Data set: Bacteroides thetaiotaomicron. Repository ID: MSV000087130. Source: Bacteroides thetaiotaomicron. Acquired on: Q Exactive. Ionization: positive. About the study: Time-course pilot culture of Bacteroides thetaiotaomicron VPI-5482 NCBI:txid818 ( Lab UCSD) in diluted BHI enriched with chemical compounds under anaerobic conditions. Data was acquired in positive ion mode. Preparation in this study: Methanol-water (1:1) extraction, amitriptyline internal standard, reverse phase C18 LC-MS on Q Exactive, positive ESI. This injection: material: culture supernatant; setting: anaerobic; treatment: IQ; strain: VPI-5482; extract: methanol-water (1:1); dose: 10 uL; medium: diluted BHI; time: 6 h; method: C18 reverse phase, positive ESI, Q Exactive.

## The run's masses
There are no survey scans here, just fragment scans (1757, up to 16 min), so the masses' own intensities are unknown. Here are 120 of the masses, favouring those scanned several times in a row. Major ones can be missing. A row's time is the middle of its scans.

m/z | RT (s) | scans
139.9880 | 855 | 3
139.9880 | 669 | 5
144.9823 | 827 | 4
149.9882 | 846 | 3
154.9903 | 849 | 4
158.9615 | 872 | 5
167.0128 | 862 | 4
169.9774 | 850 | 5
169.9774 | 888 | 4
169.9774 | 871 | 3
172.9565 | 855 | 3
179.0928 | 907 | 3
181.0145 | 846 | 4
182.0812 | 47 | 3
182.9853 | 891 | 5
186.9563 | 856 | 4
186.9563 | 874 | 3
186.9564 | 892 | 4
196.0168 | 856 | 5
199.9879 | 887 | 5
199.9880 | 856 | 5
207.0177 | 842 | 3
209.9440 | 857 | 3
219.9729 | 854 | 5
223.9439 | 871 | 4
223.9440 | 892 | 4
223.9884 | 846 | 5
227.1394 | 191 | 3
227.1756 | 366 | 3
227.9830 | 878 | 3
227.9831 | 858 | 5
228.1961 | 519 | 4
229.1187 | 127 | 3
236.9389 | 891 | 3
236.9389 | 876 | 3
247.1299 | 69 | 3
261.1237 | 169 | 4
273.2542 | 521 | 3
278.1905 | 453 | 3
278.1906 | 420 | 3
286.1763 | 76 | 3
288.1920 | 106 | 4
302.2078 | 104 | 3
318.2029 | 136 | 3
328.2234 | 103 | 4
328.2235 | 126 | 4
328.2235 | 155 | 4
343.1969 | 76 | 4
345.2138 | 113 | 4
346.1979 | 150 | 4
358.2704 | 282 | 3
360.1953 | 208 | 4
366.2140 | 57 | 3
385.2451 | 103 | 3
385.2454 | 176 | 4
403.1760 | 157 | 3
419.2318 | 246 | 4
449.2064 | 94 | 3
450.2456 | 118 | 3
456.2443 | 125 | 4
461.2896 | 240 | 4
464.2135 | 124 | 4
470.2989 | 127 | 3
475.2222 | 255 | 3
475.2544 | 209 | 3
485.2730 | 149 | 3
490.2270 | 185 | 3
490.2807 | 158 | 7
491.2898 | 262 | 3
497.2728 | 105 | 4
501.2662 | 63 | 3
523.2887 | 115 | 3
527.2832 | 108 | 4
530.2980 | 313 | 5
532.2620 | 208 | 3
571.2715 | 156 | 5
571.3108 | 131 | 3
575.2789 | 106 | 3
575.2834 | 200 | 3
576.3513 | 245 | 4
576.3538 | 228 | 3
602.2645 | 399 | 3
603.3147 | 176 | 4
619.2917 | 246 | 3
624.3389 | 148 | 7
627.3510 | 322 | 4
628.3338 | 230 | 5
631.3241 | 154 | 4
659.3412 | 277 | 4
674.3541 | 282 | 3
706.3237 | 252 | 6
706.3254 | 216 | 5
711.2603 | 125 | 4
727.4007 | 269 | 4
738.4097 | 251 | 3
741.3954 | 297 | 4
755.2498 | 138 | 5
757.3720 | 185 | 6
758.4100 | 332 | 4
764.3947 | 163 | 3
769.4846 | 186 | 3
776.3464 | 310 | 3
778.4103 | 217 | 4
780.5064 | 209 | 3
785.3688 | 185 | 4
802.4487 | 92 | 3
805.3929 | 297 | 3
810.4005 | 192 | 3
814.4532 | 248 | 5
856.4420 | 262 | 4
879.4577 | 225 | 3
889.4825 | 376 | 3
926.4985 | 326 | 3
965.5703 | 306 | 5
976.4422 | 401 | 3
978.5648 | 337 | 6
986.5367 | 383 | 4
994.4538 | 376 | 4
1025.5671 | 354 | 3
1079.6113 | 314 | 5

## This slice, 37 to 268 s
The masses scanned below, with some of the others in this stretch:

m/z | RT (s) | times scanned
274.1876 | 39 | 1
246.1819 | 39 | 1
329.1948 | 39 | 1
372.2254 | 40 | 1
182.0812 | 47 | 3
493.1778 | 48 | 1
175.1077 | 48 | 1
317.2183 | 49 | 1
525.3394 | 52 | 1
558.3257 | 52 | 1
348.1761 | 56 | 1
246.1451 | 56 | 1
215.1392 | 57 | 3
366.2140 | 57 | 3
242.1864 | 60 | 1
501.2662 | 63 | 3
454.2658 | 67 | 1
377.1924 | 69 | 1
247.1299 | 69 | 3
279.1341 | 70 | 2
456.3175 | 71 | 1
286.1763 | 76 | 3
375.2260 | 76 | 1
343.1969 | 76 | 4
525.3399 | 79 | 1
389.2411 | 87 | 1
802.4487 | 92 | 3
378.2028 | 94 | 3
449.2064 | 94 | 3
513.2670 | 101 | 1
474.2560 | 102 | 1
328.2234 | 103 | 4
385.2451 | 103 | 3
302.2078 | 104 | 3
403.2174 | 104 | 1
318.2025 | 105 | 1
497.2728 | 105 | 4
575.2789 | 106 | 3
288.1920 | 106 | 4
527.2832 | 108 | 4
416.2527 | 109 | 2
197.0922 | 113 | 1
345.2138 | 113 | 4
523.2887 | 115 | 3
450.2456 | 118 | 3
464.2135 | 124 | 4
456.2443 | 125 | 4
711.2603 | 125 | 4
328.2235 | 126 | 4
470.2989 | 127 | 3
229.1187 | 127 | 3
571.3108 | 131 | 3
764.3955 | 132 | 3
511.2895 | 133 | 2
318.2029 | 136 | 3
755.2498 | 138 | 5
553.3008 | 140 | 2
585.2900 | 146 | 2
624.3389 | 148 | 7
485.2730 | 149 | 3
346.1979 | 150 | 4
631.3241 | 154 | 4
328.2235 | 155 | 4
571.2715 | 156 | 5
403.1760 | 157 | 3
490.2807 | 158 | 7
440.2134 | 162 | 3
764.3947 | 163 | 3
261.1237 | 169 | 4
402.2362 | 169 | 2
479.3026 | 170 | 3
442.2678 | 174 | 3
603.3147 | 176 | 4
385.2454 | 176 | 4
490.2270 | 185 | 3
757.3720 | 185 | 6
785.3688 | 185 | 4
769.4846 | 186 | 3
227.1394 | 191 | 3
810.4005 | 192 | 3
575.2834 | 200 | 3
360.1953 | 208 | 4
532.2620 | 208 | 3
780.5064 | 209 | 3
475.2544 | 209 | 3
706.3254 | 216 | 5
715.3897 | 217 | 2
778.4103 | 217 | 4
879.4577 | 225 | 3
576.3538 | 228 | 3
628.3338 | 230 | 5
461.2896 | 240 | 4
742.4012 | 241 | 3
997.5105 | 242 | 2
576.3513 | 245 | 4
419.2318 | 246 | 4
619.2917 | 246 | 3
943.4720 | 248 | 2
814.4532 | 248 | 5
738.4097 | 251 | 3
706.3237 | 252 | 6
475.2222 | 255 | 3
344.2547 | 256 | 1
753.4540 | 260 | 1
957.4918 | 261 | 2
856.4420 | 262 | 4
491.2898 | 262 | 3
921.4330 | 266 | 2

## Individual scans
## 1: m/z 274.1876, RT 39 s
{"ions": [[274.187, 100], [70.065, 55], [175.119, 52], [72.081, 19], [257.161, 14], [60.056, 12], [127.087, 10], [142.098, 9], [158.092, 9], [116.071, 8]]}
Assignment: Ion C11H24N5O3+, likely [M+H]+ of C11H23N5O3; structure open.
Possible structures for C11H23N5O3 [M+H]+ (probability):
  Arg-Val, CC(C)C(NC(=O)C(N)CCCNC(=N)N)C(=O)O (0.06)
  Valylarginine, CC(C)C(N)C(=O)NC(CCCNC(=N)N)C(=O)O (0.04)
  something else (0.90)

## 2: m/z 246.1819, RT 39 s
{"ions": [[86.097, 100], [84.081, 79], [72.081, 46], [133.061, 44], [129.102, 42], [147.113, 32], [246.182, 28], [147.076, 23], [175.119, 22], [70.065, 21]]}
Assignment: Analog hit: Lysyl-Isoleucine | CCC(C)C(NC(=O)C(N)CCCCN)C(=O)O | [M+H]+ | delta -14.0157 | -CH2. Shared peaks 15, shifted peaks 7. Ion C11H24N3O3+, neutral C11H23N3O3. Suggests one CH2 fewer (demethylated form or lower homolog). Treat the relationship as a lead only.

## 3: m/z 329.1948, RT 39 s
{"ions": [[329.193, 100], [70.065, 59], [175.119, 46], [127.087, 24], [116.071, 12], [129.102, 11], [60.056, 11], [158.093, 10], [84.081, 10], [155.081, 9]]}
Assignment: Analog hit: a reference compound | CCC(C)C(N)C(=O)N1CCCC1C(=O)NC(CCCN=C(N)N)C(=O)O | [M+H]+ | delta -56.0626 | -C4H8. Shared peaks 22, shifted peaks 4. That gives C13H24N6O4 ([M+H]+). Treat the relationship as a lead only.

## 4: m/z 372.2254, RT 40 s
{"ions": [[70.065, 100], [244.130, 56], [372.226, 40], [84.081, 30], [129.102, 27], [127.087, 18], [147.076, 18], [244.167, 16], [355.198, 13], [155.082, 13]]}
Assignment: Tentative composition C16H30N5O5+.

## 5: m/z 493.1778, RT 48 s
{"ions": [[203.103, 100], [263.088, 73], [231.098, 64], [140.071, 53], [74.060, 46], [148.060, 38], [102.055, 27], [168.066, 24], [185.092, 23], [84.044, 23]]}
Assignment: Ion C18H29N4O12+, likely [M+H]+ of C18H28N4O12; structure open.
Possible structures for C18H28N4O12 [M+H]+ (probability):
  CC(O)C(N)C(=O)NC(CCC(=O)O)C(=O)NC(CC(=O)O)C(=O)NC(CCC(=O)O)C(=O)O (in silico) (0.18)
  something else (0.82)

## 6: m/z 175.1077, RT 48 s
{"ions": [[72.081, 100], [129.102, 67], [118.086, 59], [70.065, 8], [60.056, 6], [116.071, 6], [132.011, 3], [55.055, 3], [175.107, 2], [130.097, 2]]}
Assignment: Gly-Val, C7H14N2O3, [M+H]+, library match (level 2). SMILES CC(C)C(NC(=O)CN)C(=O)O Alternative with the same formula: CC(CC(N)=O)NC(C)C(=O)O.

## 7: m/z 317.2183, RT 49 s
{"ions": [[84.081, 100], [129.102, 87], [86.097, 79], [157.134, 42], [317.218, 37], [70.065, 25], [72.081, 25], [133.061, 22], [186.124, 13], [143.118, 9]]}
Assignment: Ion C14H29N4O4+, likely [M+H]+ of C14H28N4O4; structure open. Likely class: Polypeptides.

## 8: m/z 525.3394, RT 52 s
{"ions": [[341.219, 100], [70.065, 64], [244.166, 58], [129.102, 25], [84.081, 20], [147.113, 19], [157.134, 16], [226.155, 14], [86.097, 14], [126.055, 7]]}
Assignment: Ion C25H45N6O6+, likely [M+H]+ of C25H44N6O6; structure open. Likely class: Polypeptides.
Possible structures for C25H44N6O6 [M+H]+ (probability):
  CCC(C)C(NC(=O)C(C)N)C(=O)N1CCCC1C(=O)N1CCCC1C(=O)NC(CCCCN)C(=O)O (in silico) (0.15)
  CC(C)CC(NC(=O)C(C)N)C(=O)N1CCCC1C(=O)N1CCCC1C(=O)NC(CCCCN)C(=O)O (in silico) (0.09)
  something else (0.76)

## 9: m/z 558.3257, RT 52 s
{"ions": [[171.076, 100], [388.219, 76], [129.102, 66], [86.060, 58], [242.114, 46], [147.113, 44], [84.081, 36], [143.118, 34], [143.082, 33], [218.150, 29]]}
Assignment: Ion C24H44N7O8+, likely [M+H]+ of C24H43N7O8; structure open. Likely class: Carboxylic acids and derivatives.

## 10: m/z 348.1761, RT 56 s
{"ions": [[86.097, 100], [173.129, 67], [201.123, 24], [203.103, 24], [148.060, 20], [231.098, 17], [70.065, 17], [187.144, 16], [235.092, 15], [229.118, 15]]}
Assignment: Ion C14H26N3O7+, likely [M+H]+ of C14H25N3O7; structure open.
Possible structures for C14H25N3O7 [M+H]+ (probability):
  Leu-Ser-Glu, CC(C)CC(N)C(=O)NC(CO)C(=O)NC(CCC(=O)O)C(=O)O (0.14)
  something else (0.86)

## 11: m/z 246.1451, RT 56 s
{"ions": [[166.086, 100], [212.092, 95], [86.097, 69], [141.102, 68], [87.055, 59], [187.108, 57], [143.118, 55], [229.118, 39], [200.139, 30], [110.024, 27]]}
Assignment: Ion C10H20N3O4+, likely [M+H]+ of C10H19N3O4; structure open.
Possible structures for C10H19N3O4 [M+H]+ (probability):
  Asparaginyl-Isoleucine, CCC(C)C(NC(=O)C(N)CC(N)=O)C(=O)O (0.18)
  Asn-Leu, CC(C)CC(NC(=O)C(N)CC(N)=O)C(=O)O (0.04)
  something else (0.78)

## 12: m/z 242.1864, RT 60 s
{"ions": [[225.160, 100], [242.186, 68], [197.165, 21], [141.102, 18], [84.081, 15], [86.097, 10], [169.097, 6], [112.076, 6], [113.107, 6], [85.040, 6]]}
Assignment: Ion C12H24N3O2+, likely [M+H]+ of C12H23N3O2; structure open.
Possible structures for C12H23N3O2 [M+H]+ (probability):
  3-(4-aminobutyl)-6-(2-methylpropyl)piperazine-2,5-dione, CC(C)CC1NC(=O)C(CCCCN)NC1=O (0.40)
  3-(4-aminobutyl)-6-[(2S)-butan-2-yl]piperazine-2,5-dione, CCC(C)C1NC(=O)C(CCCCN)NC1=O (in silico) (0.10)
  something else (0.50)

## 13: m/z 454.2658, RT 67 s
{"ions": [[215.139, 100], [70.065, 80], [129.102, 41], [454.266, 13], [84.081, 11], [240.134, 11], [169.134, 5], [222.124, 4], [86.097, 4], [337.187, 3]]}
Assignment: The ion is C21H36N5O6+. Likely class: Polypeptides.

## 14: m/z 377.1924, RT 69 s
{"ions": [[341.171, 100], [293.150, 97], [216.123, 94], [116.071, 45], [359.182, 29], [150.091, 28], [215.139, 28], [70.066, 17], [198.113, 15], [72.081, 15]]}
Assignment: Ion C16H29N2O8+, likely [M+H]+ of C16H28N2O8; structure open.
Possible structures for C16H28N2O8 [M+H]+ (probability):
  CC(C)C(NCC(=O)C(O)C(O)C(O)CO)C(=O)N1CCCC1C(=O)O (in silico) (0.09)
  CC(C)C(NCC1(O)OC(CO)C(O)C1O)C(=O)N1CCCC1C(=O)O (in silico) (0.05)
  something else (0.86)

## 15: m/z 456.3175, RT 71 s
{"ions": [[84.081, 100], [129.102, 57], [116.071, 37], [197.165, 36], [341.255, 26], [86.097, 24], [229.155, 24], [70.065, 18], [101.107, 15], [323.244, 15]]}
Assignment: Ion C22H42N5O5+, likely [M+H]+ of C22H41N5O5; structure open.
Possible structures for C22H41N5O5 [M+H]+ (probability):
  CC(C)CC(NC(=O)C(NC(=O)C(N)CCCCN)C(C)C)C(=O)N1CCCC1C(=O)O (in silico) (0.07)
  CCC(C)C(NC(=O)C(NC(=O)C(N)CCCCN)C(C)C)C(=O)N1CCCC1C(=O)O (in silico) (0.06)
  something else (0.87)

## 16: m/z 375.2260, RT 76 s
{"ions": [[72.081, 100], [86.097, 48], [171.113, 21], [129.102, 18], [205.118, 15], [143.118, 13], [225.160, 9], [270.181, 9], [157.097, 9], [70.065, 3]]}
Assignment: The ion is C16H31N4O6+.

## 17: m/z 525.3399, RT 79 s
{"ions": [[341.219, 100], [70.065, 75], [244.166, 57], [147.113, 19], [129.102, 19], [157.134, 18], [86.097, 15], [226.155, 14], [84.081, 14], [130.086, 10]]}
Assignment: Ion C25H45N6O6+, likely [M+H]+ of C25H44N6O6; structure open.
Possible structures for C25H44N6O6 [M+H]+ (probability):
  CCC(C)C(NC(=O)C(C)N)C(=O)N1CCCC1C(=O)N1CCCC1C(=O)NC(CCCCN)C(=O)O (in silico) (0.15)
  CC(C)CC(NC(=O)C(C)N)C(=O)N1CCCC1C(=O)N1CCCC1C(=O)NC(CCCCN)C(=O)O (in silico) (0.09)
  something else (0.76)

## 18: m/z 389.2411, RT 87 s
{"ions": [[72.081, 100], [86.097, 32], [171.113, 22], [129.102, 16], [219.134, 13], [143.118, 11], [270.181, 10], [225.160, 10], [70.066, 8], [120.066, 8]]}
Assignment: Ion C17H33N4O6+, likely [M+H]+ of C17H32N4O6; structure open.
Possible structures for C17H32N4O6 [M+H]+ (probability):
  CCC(C)C(NC(=O)CN)C(=O)NC(C(=O)NC(C(=O)O)C(C)O)C(C)C (in silico) (0.13)
  something else (0.87)

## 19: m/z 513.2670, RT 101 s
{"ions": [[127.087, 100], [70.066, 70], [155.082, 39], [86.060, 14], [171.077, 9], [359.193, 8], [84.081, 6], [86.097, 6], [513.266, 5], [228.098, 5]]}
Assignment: Ion C22H37N6O8+, likely [M+H]+ of C22H36N6O8; structure open. Likely class: Polypeptides.

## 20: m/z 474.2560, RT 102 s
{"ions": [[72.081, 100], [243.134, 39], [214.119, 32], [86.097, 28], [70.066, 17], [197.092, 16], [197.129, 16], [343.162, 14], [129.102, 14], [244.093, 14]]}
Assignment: Ion C20H36N5O8+, likely [M+H]+ of C20H35N5O8; structure open.

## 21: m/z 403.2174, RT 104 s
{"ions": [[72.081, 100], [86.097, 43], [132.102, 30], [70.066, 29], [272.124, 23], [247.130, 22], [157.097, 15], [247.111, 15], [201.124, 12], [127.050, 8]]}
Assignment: Ion C17H31N4O7+, likely [M+H]+ of C17H30N4O7; structure open.
Possible structures for C17H30N4O7 [M+H]+ (probability):
  CC(C)CC(NC(=O)C(CC(=O)O)NC(=O)CNC(=O)C(N)C(C)C)C(=O)O (in silico) (0.11)
  CCC(C)C(NC(=O)C(CC(=O)O)NC(=O)CNC(=O)C(N)C(C)C)C(=O)O (in silico) (0.04)
  something else (0.85)

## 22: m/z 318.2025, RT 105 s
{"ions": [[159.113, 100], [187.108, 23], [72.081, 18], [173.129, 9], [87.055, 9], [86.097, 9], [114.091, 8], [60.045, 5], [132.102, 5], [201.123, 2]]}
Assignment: Ion C14H28N3O5+, likely [M+H]+ of C14H27N3O5; structure open. Likely class: Carboxylic acids and derivatives.
Possible structures for C14H27N3O5 [M+H]+ (probability):
  Ser-Val-Leu, CC(C)CC(NC(=O)C(NC(=O)C(N)CO)C(C)C)C(=O)O (0.15)
  Ser-Val-Ile, CCC(C)C(NC(=O)C(NC(=O)C(N)CO)C(C)C)C(=O)O (0.12)
  something else (0.73)

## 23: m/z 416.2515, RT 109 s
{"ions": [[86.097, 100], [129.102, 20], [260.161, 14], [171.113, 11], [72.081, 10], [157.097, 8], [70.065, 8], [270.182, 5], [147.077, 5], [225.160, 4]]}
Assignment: Ion C18H34N5O6+, likely [M+H]+ of C18H33N5O6; structure open.

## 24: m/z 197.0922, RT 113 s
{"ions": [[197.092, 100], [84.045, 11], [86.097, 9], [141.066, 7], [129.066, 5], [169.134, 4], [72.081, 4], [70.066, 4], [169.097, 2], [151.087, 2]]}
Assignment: Tentative composition C9H13N2O3+.

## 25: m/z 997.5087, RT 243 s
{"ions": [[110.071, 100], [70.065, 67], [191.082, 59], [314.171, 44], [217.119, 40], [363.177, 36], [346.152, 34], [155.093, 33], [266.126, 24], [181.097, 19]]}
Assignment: Ion C46H69N12O13+, likely [M+H]+ of C46H68N12O13; structure open.

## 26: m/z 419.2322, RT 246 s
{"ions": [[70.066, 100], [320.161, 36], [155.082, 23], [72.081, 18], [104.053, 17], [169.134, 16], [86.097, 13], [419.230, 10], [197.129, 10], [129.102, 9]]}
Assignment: Ion C18H35N4O5S+, likely [M+H]+ of C18H34N4O5S; structure open. This scan alone may not settle the call.
Possible structures for C18H34N4O5S [M+H]+ (probability):
  CSCCC(N)C(=O)NC(CC(C)C)C(=O)NCC(=O)NC(C(=O)O)C(C)C (in silico) (0.07)
  CCC(C)C(NC(=O)C(N)CCSC)C(=O)NCC(=O)NC(C(=O)O)C(C)C (in silico) (0.05)
  something else (0.88)

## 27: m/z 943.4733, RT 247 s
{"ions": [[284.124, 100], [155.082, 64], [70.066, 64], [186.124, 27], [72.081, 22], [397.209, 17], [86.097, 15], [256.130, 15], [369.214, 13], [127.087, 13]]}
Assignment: Tentative composition C40H67N10O16+.

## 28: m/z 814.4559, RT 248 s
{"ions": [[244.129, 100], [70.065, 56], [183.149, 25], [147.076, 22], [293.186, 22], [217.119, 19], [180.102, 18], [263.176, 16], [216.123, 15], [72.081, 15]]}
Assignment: Fragments with one fitting formula: 147.076 C5H11N2O3+, 72.081 C4H10N+, 70.065 C4H8N+. Often a marker: 70.065 (proline immonium); isomers are possible.

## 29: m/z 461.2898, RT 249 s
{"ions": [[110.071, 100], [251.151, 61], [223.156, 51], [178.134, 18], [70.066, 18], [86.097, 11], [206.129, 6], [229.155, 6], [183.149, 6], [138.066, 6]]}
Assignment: Fragments with one fitting formula: 138.066 C6H8N3O+, 110.071 C5H8N3+, 86.097 C5H12N+, 70.066 C4H8N+. Often a marker: 110.071 (histidine immonium), 70.066 (proline immonium); isomers are possible.

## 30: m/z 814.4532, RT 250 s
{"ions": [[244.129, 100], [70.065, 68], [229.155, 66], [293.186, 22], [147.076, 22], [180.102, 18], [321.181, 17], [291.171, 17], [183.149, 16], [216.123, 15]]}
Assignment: Fragments with one fitting formula: 147.076 C5H11N2O3+, 70.065 C4H8N+. Often a marker: 70.065 (proline immonium); isomers are possible.

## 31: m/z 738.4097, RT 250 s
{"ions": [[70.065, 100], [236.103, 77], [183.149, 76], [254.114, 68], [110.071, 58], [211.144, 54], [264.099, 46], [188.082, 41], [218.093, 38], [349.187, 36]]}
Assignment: Fragments with one fitting formula: 110.071 C5H8N3+, 70.065 C4H8N+. Often a marker: 110.071 (histidine immonium), 70.065 (proline immonium); isomers are possible.

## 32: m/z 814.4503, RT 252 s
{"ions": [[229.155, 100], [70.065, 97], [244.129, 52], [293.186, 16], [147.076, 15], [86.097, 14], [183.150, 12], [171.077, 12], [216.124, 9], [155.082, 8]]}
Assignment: Fragments with one fitting formula: 171.077 C7H11N2O3+, 155.082 C7H11N2O2+, 147.076 C5H11N2O3+, 86.097 C5H12N+, 70.065 C4H8N+. Often a marker: 70.065 (proline immonium); isomers are possible.

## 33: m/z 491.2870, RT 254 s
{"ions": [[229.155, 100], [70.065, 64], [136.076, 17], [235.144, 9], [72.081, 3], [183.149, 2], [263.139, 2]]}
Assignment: Tentative composition C25H39N4O6+.

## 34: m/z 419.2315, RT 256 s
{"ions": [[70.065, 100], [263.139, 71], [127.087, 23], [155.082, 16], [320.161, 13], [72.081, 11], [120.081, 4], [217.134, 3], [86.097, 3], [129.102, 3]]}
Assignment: Fragments with one fitting formula: 155.082 C7H11N2O2+, 127.087 C6H11N2O+, 72.081 C4H10N+, 70.065 C4H8N+. Often a marker: 70.065 (proline immonium); isomers are possible.

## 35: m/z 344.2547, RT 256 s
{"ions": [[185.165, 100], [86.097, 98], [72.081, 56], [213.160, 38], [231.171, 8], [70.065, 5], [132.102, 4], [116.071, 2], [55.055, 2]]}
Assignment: Ion C17H34N3O4+, likely [M+H]+ of C17H33N3O4; structure open.
Possible structures for C17H33N3O4 [M+H]+ (probability):
  Val-Ile-Ile, CCC(C)C(NC(=O)C(NC(=O)C(N)C(C)C)C(C)CC)C(=O)O (0.06)
  Val-Ile-Leu, CCC(C)C(NC(=O)C(N)C(C)C)C(=O)NC(CC(C)C)C(=O)O (0.04)
  Val-Leu-Ile, CCC(C)C(NC(=O)C(CC(C)C)NC(=O)C(N)C(C)C)C(=O)O (0.03)
  something else (0.87)

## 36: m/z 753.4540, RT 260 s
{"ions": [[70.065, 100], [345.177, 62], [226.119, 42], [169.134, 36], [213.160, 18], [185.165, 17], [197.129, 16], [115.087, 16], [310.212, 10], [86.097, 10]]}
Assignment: Fragments with one fitting formula: 169.134 C9H17N2O+, 115.087 C5H11N2O+, 86.097 C5H12N+, 70.065 C4H8N+. Often a marker: 70.065 (proline immonium); isomers are possible.

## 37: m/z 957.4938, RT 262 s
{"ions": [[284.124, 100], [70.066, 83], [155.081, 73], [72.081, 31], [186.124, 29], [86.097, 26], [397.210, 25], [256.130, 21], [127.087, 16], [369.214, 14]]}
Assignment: Tentative composition C41H69N10O16+.

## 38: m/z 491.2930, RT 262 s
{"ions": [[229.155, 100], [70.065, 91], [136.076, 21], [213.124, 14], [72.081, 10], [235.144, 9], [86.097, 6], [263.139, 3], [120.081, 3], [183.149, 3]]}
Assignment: Fragments with one fitting formula: 136.076 C8H10NO+, 86.097 C5H12N+, 72.081 C4H10N+, 70.065 C4H8N+. Often a marker: 136.076 (tyrosine immonium), 70.065 (proline immonium); isomers are possible.

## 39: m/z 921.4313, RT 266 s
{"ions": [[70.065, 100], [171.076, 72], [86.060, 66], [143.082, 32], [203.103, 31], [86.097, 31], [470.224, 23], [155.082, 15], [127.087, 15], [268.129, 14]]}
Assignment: Fragments with one fitting formula: 171.076 C7H11N2O3+, 143.082 C6H11N2O2+, 86.097 C5H12N+, 86.060 C4H8NO+, 70.065 C4H8N+. Often a marker: 86.097 (leucine or isoleucine immonium), 70.065 (proline immonium); isomers are possible.

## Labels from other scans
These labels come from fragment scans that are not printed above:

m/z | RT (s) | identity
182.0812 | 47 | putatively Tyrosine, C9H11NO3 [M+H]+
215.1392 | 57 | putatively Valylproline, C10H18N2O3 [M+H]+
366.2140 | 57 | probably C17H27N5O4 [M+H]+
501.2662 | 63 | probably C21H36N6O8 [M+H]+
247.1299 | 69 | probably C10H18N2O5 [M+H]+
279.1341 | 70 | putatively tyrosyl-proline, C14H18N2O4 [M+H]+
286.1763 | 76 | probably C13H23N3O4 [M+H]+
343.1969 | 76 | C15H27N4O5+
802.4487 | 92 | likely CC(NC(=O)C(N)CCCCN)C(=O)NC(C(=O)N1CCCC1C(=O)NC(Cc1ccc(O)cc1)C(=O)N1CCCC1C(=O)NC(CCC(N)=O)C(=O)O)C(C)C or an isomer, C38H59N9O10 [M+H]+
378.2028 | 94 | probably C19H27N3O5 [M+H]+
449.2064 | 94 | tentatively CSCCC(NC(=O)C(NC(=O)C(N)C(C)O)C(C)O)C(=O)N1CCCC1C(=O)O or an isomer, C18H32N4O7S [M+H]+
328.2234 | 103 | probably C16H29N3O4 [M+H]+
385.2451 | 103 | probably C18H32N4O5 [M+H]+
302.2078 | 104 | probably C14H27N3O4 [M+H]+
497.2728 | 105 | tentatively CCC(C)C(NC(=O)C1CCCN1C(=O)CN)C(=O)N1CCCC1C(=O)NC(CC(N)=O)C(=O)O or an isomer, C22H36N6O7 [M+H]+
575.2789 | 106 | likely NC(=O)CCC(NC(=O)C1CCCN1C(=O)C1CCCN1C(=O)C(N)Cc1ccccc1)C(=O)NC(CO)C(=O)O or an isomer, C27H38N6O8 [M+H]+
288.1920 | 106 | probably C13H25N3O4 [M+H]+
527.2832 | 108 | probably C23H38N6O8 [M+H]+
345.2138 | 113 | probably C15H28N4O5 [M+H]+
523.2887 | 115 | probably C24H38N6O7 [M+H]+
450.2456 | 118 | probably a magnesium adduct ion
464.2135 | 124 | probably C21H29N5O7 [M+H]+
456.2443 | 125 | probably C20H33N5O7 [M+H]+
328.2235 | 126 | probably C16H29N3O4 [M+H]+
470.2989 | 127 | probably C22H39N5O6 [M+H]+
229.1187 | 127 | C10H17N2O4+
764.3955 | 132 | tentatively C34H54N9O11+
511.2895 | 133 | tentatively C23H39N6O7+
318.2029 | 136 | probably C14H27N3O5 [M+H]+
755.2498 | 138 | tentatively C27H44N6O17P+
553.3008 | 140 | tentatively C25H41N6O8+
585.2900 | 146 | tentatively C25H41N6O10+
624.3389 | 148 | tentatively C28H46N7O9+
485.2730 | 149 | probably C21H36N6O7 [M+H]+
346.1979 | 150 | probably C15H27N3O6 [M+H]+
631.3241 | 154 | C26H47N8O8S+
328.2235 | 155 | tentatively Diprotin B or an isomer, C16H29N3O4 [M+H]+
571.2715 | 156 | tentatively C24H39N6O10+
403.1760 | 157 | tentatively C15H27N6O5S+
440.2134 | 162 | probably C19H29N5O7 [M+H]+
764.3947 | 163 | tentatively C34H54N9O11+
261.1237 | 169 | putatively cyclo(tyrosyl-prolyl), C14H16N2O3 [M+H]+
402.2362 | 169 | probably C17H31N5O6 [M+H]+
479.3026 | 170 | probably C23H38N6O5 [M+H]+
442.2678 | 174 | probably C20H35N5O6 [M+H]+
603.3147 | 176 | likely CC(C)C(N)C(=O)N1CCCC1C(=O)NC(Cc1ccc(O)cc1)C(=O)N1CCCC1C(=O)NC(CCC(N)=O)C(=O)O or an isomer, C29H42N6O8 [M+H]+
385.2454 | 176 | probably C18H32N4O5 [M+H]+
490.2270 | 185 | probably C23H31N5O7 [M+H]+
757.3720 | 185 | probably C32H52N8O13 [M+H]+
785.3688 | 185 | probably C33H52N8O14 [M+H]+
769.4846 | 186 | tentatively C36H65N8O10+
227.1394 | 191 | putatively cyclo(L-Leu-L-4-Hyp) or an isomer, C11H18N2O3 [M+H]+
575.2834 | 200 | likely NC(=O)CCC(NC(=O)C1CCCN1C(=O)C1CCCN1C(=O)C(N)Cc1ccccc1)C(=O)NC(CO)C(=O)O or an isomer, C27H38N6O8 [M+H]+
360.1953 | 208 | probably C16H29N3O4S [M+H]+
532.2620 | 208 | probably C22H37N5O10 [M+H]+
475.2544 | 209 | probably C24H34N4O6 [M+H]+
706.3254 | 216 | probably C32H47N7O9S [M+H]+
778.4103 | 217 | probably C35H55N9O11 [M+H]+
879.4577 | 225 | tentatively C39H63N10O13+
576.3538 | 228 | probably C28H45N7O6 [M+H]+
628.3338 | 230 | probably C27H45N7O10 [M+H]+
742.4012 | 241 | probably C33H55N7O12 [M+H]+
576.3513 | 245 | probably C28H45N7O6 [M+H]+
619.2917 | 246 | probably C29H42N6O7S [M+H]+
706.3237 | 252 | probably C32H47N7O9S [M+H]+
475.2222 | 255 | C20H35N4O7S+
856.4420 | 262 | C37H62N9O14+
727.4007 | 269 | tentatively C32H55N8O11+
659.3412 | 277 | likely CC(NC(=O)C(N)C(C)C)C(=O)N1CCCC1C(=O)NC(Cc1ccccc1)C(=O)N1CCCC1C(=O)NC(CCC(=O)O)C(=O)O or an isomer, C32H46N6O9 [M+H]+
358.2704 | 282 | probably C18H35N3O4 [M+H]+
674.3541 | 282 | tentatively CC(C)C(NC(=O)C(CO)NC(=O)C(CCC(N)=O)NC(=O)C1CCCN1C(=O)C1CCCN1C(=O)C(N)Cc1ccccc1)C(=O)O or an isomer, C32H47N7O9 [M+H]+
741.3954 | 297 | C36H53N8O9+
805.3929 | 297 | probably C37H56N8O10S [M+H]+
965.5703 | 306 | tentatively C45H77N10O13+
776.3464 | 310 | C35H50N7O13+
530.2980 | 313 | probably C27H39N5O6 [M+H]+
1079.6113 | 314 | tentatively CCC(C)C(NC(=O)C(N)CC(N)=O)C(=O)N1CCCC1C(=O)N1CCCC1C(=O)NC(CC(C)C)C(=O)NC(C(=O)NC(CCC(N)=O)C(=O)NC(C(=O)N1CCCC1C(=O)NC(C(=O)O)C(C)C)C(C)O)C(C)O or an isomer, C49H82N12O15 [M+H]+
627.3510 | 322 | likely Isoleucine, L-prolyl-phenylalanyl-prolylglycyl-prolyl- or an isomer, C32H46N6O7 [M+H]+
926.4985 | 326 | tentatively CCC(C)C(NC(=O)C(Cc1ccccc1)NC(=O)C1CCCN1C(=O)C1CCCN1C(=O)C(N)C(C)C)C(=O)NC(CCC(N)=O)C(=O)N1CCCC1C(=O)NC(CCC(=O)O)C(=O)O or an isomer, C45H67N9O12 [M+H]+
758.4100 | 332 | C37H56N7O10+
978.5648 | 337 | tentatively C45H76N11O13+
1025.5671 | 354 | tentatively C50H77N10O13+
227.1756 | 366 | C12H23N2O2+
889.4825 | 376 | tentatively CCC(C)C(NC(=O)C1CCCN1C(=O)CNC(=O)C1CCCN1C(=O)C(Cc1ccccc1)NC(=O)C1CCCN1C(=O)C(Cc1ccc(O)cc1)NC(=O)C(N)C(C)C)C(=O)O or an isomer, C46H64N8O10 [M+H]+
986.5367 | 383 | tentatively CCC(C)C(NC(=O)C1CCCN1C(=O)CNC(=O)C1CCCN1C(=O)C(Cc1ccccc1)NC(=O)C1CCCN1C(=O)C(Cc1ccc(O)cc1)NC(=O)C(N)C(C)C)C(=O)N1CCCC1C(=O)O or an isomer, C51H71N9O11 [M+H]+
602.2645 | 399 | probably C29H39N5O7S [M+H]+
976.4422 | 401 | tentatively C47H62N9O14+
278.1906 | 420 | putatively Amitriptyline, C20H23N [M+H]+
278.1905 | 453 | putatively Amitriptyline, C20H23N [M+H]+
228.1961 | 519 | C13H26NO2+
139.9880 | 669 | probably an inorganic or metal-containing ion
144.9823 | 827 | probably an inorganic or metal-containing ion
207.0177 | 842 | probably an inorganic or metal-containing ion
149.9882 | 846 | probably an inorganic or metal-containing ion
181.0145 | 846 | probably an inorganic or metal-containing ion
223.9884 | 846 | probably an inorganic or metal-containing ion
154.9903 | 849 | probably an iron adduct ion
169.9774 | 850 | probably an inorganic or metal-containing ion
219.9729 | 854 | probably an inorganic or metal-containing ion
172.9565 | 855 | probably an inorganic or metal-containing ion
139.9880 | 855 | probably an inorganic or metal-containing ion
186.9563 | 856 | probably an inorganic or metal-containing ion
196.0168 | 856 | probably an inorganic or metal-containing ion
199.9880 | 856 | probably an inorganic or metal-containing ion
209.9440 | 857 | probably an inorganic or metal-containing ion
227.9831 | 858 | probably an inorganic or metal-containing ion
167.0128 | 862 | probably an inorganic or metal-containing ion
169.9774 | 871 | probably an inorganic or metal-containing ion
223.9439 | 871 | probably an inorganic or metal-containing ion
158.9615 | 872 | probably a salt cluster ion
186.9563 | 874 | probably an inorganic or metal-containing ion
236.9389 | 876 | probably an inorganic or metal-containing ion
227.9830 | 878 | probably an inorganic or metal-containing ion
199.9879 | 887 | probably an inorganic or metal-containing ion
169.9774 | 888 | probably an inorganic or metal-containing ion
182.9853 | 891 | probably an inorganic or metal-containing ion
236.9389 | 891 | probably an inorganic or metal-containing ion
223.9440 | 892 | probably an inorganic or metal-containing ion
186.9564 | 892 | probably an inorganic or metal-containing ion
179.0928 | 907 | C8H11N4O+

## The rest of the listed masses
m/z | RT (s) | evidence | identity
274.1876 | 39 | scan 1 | probably C11H23N5O3 [M+H]+
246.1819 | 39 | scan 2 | probably C11H23N3O3 [M+H]+
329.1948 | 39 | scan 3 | probably C13H24N6O4 [M+H]+
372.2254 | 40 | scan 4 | tentatively C16H30N5O5+
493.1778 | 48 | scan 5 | probably C18H28N4O12 [M+H]+
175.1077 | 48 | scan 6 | putatively Gly-Val or an isomer, C7H14N2O3 [M+H]+
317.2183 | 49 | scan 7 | probably C14H28N4O4 [M+H]+
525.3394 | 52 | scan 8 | probably C25H44N6O6 [M+H]+
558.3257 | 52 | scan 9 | probably C24H43N7O8 [M+H]+
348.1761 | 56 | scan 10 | probably C14H25N3O7 [M+H]+
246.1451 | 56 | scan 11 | probably C10H19N3O4 [M+H]+
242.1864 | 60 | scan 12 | probably C12H23N3O2 [M+H]+
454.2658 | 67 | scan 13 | C21H36N5O6+
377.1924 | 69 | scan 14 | probably C16H28N2O8 [M+H]+
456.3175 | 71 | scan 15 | probably C22H41N5O5 [M+H]+
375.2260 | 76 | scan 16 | C16H31N4O6+
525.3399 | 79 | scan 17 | probably C25H44N6O6 [M+H]+
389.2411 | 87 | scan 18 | probably C17H32N4O6 [M+H]+
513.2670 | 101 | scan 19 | probably C22H36N6O8 [M+H]+
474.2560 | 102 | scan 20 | probably C20H35N5O8 [M+H]+
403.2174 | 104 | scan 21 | probably C17H30N4O7 [M+H]+
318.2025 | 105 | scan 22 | probably C14H27N3O5 [M+H]+
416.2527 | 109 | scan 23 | probably C18H33N5O6 [M+H]+
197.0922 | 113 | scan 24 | tentatively C9H13N2O3+
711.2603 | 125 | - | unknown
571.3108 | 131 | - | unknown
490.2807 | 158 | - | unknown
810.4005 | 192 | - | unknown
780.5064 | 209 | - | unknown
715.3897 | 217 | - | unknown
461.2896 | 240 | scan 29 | unknown
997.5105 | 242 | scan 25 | probably C46H68N12O13 [M+H]+
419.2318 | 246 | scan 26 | probably C18H34N4O5S [M+H]+
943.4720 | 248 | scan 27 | tentatively C40H67N10O16+
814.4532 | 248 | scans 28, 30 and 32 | unknown
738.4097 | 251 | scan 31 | unknown
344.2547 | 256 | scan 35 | probably C17H33N3O4 [M+H]+
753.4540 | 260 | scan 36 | unknown
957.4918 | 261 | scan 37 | tentatively C41H69N10O16+
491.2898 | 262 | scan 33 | tentatively C25H39N4O6+
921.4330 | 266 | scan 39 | unknown
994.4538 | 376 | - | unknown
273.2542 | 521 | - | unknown